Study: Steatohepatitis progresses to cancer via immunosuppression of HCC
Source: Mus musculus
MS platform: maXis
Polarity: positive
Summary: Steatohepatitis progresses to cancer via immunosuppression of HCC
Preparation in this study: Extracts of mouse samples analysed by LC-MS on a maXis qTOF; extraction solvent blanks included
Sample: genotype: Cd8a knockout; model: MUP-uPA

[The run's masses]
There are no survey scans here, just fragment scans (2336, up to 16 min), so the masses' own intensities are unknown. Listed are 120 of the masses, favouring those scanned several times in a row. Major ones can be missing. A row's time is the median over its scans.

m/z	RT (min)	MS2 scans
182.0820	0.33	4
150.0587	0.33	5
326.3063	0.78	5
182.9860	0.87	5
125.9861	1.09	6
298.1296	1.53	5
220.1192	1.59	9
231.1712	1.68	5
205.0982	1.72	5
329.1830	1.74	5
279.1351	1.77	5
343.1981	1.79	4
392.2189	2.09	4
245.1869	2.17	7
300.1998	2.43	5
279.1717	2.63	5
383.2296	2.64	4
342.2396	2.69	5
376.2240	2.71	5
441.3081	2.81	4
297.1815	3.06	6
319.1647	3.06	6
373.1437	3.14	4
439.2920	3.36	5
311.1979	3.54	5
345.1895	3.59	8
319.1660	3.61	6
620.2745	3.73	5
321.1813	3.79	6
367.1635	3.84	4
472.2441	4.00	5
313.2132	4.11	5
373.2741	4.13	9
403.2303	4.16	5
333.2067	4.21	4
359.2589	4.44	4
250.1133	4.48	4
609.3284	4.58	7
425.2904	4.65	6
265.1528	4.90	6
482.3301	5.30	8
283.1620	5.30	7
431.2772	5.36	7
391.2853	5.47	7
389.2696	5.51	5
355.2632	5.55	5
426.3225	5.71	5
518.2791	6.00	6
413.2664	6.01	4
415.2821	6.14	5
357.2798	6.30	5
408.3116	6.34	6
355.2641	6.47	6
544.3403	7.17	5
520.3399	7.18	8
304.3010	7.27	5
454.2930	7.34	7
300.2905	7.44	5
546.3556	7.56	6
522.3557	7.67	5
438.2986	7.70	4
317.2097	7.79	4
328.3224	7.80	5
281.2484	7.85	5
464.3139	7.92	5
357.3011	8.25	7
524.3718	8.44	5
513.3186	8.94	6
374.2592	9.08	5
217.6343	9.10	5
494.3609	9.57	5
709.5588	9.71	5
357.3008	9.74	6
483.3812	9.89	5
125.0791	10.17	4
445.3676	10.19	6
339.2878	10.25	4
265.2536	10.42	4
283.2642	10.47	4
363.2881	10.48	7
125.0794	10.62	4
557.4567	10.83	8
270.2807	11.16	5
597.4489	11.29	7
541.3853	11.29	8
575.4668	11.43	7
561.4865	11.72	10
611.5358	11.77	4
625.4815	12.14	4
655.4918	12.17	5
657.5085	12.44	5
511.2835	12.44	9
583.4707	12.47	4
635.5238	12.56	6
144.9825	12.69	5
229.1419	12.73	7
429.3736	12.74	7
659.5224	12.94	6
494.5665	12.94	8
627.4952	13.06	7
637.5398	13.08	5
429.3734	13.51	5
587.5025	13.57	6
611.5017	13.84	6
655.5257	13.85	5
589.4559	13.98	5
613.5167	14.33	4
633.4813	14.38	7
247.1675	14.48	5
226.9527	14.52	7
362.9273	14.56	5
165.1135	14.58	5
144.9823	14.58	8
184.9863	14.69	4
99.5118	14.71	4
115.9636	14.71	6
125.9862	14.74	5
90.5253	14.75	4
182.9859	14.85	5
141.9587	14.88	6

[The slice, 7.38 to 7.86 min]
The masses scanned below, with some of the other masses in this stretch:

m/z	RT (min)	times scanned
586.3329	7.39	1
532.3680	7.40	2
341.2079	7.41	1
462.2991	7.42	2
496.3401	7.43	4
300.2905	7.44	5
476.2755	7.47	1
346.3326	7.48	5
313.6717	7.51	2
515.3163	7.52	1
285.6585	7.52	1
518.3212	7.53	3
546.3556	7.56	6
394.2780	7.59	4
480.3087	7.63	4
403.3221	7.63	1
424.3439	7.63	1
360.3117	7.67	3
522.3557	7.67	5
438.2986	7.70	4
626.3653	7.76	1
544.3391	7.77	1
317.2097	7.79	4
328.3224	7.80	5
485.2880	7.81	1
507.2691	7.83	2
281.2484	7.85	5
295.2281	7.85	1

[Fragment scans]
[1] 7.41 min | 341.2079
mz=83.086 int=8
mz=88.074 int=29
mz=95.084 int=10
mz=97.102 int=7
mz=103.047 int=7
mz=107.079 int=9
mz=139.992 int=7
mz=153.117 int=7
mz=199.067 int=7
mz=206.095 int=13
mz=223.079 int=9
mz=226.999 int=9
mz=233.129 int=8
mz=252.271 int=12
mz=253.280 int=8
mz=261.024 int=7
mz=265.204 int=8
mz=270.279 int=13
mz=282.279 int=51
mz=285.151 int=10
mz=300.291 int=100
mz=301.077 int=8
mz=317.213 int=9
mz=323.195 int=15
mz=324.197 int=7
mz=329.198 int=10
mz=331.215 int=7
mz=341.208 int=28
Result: Tentative composition C20H30NaO3+. The call may need more than this one scan. Some main peaks are unassigned, so the spectrum may be mixed.

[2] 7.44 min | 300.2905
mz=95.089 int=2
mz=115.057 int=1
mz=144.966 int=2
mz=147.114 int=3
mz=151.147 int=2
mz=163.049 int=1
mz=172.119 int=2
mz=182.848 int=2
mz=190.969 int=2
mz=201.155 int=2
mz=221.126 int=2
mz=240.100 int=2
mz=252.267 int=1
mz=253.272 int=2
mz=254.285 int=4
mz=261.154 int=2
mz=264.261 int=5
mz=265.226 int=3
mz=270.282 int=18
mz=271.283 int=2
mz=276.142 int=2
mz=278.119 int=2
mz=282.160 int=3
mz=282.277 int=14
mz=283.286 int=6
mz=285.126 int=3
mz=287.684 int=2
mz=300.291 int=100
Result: Composition C18H38NO2+; not identified further.

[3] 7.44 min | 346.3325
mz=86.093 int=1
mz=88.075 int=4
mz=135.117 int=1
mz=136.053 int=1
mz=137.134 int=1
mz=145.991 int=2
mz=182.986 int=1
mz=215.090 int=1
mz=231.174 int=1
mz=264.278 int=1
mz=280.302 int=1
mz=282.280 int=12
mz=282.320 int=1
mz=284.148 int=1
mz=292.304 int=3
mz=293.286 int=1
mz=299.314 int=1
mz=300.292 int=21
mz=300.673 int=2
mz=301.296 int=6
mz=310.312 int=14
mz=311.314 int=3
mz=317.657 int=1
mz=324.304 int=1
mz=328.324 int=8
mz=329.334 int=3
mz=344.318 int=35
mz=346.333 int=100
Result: C20H44NO3+; most likely C20H43NO3 as [M+H]+. No structure assigned.
Assigned peaks: 346.333: C20H44NO3+ (precursor); 328.324: C20H42NO2+; 310.312: C20H40NO+; 300.292: C18H38NO2+; 293.286: C20H37O+; 282.280: C18H36NO+; 88.075: C4H10NO+

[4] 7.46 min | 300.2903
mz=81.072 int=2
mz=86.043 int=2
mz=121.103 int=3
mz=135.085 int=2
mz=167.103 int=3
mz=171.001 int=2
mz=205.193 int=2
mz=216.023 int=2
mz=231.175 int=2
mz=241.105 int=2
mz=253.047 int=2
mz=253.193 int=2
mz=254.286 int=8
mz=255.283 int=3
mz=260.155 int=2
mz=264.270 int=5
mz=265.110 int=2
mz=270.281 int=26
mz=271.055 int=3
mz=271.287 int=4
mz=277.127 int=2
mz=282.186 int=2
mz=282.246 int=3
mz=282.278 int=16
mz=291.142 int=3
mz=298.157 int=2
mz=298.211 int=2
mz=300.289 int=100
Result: C18H38NO2+; most likely C18H37NO2 as [M+H]+. No structure assigned.
Assigned peaks: 300.289: C18H38NO2+ (precursor); 282.278: C18H36NO+; 270.281: C17H36NO+; 264.270: C18H34N+; 254.286: C17H36N+; 205.193: C15H25+

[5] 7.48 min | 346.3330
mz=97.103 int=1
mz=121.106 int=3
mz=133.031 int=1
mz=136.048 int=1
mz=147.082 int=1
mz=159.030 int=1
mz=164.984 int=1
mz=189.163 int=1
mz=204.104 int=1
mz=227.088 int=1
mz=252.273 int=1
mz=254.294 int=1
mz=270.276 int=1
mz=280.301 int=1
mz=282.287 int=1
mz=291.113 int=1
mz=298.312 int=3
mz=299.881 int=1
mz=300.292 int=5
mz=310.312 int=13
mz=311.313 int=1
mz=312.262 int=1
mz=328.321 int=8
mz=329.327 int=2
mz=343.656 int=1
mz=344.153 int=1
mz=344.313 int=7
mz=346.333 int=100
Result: Tentative composition C20H44NO3+.
Assigned peaks: 346.333: C20H44NO3+ (precursor); 328.321: C20H42NO2+; 310.312: C20H40NO+; 300.292: C18H38NO2+; 298.312: C19H40NO+; 280.301: C19H38N+; 189.163: C14H21+; 97.103: C7H13+

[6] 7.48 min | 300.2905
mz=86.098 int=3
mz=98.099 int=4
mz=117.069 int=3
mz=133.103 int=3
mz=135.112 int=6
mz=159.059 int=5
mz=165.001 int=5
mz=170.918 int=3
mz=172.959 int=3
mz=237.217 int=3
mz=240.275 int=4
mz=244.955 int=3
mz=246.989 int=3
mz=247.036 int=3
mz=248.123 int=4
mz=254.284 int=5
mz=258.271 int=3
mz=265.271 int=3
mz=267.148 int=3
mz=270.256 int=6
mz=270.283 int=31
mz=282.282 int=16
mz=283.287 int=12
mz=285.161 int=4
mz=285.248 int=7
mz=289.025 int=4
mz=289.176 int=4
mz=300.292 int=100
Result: Composition C18H38NO2+; not identified further.

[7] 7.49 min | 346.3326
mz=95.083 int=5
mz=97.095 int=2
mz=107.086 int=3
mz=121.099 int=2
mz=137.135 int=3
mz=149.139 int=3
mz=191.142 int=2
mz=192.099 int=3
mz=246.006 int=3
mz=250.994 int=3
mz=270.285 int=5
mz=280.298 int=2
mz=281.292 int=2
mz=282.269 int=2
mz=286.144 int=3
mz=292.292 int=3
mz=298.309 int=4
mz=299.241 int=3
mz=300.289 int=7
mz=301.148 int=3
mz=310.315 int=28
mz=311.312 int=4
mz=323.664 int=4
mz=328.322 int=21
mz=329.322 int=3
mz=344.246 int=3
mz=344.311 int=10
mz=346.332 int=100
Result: Tentative composition C20H44NO3+.

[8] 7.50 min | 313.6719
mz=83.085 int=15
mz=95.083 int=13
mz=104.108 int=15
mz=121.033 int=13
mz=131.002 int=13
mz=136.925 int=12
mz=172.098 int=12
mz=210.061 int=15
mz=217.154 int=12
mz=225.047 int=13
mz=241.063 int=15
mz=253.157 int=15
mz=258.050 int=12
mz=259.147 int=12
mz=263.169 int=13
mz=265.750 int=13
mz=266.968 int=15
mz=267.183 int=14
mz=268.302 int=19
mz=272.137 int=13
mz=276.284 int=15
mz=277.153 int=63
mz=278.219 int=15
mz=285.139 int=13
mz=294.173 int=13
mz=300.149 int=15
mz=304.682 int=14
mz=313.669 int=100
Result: Low-mass fragments fit 104.108 C5H14NO+, 83.085 C6H11+. Often a marker: 104.108 (choline); isomers are possible.

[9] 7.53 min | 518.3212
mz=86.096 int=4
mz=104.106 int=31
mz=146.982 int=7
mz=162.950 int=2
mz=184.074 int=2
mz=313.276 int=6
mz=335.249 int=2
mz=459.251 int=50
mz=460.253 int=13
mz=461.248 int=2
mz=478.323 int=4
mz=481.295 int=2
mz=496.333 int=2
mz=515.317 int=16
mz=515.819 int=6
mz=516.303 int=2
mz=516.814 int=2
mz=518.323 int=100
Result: A weak lead: LPC 16:0, C24H50NO7P, [M+Na]+.
Assigned peaks: 518.323: C24H50NNaO7P+ (precursor); 459.251: C21H41NaO7P+; 146.982: C2H5NaO4P+; 104.106: C5H14NO+; 86.096: C5H12N+

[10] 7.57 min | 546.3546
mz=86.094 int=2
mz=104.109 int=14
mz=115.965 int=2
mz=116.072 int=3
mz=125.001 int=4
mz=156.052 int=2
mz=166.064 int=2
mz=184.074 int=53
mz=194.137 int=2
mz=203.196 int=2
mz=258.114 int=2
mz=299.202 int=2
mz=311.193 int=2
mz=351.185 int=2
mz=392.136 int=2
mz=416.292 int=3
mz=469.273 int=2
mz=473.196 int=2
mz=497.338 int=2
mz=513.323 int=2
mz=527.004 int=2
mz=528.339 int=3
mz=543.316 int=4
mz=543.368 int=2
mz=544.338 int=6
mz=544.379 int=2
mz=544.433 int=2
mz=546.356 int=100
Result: A weak lead: LPC 20:3, C28H52NO7P, [M+H]+.
Assigned peaks: 546.356: C28H53NO7P+ (precursor); 528.339: C28H51NO6P+; 416.292: C22H43NO4P+; 125.001: C2H6O4P+; 116.072: C5H10NO2+

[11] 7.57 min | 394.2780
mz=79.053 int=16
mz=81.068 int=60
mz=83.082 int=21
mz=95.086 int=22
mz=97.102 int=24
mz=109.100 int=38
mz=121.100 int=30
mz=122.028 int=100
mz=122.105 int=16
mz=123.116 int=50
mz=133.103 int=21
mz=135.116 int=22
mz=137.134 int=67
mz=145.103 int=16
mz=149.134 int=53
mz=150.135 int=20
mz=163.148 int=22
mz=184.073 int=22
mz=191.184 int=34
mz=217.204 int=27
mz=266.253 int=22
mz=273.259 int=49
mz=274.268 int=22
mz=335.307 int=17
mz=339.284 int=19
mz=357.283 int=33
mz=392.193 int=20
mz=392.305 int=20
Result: C23H40NO2S+; most likely C23H39NO2S as [M+H]+. No structure assigned. Class: Prenol lipids.
Assigned peaks: 163.148: C12H19+; 145.103: C8H17S+; 137.134: C10H17+; 135.116: C10H15+; 133.103: C7H17S+; 123.116: C9H15+; 122.028: C3H8NO2S+; 121.100: C9H13+; 109.100: C8H13+; 97.102: C7H13+; 95.086: C7H11+; 81.068: C6H9+; 79.053: C6H7+
Candidates for C23H39NO2S [M+H]+, with the chance of each: S-geranylgeranyl-cysteine, CC(C)=CCCC(C)=CCCC(C)=CCCC(C)=CCSCC(N)C(=O)O (0.48); CC(C)=CCCC(C)=CCC(C=C(C)CCC=C(C)C)SCC(N)C(=O)O (0.03); none of these (0.49)

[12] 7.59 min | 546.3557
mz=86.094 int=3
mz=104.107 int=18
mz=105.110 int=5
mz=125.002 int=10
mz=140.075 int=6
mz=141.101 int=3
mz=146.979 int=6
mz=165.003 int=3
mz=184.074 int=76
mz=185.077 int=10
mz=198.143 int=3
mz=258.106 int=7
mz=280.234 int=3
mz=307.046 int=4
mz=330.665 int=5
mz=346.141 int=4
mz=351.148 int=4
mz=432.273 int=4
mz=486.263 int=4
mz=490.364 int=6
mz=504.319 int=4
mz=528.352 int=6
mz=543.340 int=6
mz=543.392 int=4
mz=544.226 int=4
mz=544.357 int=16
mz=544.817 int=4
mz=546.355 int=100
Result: Likely the lipid LPC 20:3 (C28H52NO7P, [M+H]+).
Assigned peaks: 546.355: C28H53NO7P+ (precursor); 490.364: C26H53NO5P+; 346.141: C15H25NO6P+; 104.107: C5H14NO+

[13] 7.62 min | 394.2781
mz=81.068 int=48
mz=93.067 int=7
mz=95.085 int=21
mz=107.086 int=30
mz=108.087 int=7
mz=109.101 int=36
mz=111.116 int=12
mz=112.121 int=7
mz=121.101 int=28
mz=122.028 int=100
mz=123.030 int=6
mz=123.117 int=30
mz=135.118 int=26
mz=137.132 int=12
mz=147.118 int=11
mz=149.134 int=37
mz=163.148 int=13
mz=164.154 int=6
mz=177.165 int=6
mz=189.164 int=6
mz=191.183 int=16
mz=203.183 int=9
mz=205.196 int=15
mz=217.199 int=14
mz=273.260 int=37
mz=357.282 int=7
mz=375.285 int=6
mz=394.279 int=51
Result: [M+H]+ of C23H39NO2S; best candidate, uncertain: S-geranylgeranyl-cysteine, CC(C)=CCCC(C)=CCCC(C)=CCCC(C)=CCSCC(N)C(=O)O. Class: Prenol lipids.
Assigned peaks: 394.279: C23H40NO2S+ (precursor); 217.199: C13H29S+; 205.196: C15H25+; 203.183: C12H27S+; 189.164: C14H21+; 177.165: C13H21+; 163.148: C12H19+; 149.134: C11H17+; 137.132: C10H17+; 135.118: C10H15+; 123.117: C9H15+; 122.028: C3H8NO2S+; 121.101: C9H13+; 111.116: C8H15+; 109.101: C8H13+; 107.086: C8H11+; 95.085: C7H11+; 81.068: C6H9+
Candidates for C23H39NO2S [M+H]+, with the chance of each: S-geranylgeranyl-cysteine, CC(C)=CCCC(C)=CCCC(C)=CCCC(C)=CCSCC(N)C(=O)O (0.55); CC(C)=CCCC(C)=CCC(C=C(C)CCC=C(C)C)SCC(N)C(=O)O (0.06); CC(C)=CCCC(C)=CCCC(C)=CCCC(C)=CCNC(CS)C(=O)O (0.05); CC(C)=CCCC(C)=CCCC(C)=CCCC(C)=CCOC(=O)C(N)CS (0.03); none of these (0.31)

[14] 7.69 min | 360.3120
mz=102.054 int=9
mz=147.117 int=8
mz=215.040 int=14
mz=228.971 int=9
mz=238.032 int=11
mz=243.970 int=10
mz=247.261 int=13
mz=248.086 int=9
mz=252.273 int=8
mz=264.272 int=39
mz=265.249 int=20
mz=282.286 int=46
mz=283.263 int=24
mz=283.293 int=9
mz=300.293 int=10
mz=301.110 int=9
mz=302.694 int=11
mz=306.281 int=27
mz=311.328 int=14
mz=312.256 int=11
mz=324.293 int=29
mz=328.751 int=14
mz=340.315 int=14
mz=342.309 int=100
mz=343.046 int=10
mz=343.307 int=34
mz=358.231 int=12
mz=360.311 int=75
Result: Composition C20H42NO4+; not identified further. This scan alone may not settle the call. Some main peaks are unassigned, so the spectrum may be mixed.

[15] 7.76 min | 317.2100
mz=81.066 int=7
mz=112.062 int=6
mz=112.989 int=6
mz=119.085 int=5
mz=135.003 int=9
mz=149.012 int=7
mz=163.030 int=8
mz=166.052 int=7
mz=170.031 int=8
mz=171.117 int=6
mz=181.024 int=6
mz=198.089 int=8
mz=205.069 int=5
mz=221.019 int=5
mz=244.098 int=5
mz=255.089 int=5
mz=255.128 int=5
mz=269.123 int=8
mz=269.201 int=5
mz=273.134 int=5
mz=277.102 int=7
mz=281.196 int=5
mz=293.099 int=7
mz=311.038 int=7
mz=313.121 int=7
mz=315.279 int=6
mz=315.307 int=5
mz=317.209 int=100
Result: Tentative composition C20H29O3+. This scan alone may not settle the call.

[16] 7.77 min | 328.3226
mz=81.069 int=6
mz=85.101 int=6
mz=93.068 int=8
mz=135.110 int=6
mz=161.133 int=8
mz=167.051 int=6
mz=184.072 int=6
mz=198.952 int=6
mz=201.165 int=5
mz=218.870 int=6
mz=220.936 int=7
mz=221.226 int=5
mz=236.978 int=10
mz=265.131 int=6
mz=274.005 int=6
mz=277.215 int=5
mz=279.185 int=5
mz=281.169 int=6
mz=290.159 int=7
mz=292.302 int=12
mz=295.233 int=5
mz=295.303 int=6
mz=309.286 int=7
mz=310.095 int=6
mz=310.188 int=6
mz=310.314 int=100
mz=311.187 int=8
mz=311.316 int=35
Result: Tentative composition C20H42NO2+.

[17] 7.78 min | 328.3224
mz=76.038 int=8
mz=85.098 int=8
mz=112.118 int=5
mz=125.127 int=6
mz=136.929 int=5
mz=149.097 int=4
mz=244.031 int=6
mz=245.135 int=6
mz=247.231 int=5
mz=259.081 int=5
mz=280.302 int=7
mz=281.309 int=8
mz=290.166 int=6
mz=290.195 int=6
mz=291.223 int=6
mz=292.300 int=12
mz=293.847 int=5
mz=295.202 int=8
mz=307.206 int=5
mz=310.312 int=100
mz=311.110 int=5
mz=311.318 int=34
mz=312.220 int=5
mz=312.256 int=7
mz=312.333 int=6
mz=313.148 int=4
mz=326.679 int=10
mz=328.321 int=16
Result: C20H42NO2+; most likely C20H41NO2 as [M+H]+. No structure assigned.
Assigned peaks: 328.321: C20H42NO2+ (precursor); 310.312: C20H40NO+; 292.300: C20H38N+; 280.302: C19H38N+
Candidates for C20H41NO2 [M+H]+, with the chance of each: N,N-Dimethylsphingosine, CCCCCCCCCCCCCC=CC(O)C(CO)N(C)C (0.14); 6-(tetradecylamino)hexanoic acid, CCCCCCCCCCCCCCNCCCCCC(=O)O (0.05); NAE 18:0, CCCCCCCCCCCCCCCCCC(=O)NCCO (0.03); none of these (0.78)

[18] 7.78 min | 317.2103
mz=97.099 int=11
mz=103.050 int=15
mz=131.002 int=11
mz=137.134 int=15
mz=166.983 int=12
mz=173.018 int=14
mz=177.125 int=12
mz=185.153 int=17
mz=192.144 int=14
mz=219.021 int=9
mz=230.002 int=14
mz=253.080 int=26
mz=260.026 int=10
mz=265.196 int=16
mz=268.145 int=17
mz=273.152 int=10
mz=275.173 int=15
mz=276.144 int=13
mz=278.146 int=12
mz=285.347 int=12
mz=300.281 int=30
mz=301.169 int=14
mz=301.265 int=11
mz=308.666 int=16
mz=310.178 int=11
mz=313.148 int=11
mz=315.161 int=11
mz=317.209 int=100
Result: Tentative composition C20H29O3+. This scan alone may not settle the call. Some main peaks are unassigned, so the spectrum may be mixed.

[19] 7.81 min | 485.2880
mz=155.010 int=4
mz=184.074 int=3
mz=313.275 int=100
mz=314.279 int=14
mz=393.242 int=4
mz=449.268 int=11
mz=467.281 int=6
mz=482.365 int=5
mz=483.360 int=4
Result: [M+H]+ of C22H45O9P. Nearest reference: LPG 16:0; the fit is partial. Class: lysophosphatidylglycerol.
Assigned peaks: 449.268: C22H42O7P+; 393.242: C19H38O6P+; 313.275: C19H37O3+; 155.010: C3H8O5P+

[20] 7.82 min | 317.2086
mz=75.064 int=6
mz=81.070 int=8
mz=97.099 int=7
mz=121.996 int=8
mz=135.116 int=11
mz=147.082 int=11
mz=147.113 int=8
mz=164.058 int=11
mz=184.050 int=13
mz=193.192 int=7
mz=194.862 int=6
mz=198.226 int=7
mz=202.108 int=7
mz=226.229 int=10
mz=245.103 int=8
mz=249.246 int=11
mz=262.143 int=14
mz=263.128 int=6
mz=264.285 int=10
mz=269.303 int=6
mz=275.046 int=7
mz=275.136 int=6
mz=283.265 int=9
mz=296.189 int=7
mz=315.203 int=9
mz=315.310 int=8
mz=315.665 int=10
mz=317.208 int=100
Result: Tentative composition C20H29O3+. This scan alone may not settle the call.

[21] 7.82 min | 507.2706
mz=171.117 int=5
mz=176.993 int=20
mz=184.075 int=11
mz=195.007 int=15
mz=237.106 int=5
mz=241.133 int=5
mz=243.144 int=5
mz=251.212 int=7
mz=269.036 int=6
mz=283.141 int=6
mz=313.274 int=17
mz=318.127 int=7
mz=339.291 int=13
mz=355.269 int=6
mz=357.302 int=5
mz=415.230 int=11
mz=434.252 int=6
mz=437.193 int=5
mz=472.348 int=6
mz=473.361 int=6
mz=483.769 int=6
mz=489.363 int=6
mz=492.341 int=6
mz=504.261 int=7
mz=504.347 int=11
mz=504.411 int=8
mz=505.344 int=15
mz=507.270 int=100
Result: Elutes with scan 19, and together they fit one molecule, C22H45O9P, as [M+H]+ there and [M+Na]+ here. From this scan alone: Low-mass fragments fit 171.117 C13H15+.

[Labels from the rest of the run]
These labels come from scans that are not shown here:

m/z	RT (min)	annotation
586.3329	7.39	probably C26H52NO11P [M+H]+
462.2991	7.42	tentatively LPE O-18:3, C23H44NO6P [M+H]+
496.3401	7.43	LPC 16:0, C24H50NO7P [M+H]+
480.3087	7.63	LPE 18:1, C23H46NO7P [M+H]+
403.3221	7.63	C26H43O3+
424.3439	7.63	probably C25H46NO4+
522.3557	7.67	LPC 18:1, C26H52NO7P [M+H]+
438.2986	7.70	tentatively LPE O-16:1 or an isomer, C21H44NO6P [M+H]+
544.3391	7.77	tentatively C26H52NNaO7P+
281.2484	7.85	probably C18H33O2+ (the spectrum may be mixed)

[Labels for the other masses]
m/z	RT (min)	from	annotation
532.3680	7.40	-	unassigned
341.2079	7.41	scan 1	tentatively C20H30NaO3+ (the spectrum may be mixed)
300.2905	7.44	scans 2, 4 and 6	probably C18H37NO2 [M+H]+
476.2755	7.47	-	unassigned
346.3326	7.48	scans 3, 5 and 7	probably C20H43NO3 [M+H]+
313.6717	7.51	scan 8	unassigned
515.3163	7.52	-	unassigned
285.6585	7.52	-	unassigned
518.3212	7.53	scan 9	tentatively LPC 16:0, C24H50NO7P [M+Na]+
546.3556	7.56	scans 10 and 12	likely LPC 20:3, C28H52NO7P [M+H]+
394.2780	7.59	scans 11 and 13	tentatively S-geranylgeranyl-cysteine, C23H39NO2S [M+H]+
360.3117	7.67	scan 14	probably C20H42NO4+ (the spectrum may be mixed)
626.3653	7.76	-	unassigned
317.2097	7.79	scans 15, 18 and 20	tentatively C20H29O3+
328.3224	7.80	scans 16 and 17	probably C20H41NO2 [M+H]+
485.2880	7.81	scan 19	tentatively LPG 16:0 or an isomer, C22H45O9P [M+H]+
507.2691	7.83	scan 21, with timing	probably [M+Na]+ of the molecule that gives 485.2880 (tentatively LPG 16:0 or an isomer)
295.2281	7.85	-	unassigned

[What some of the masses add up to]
- At 7.81 min, 2 masses probably come from one molecule, tentatively LPG 16:0 or an isomer (C22H45O9P): 485.2880 [M+H]+ and 507.2691 [M+Na]+.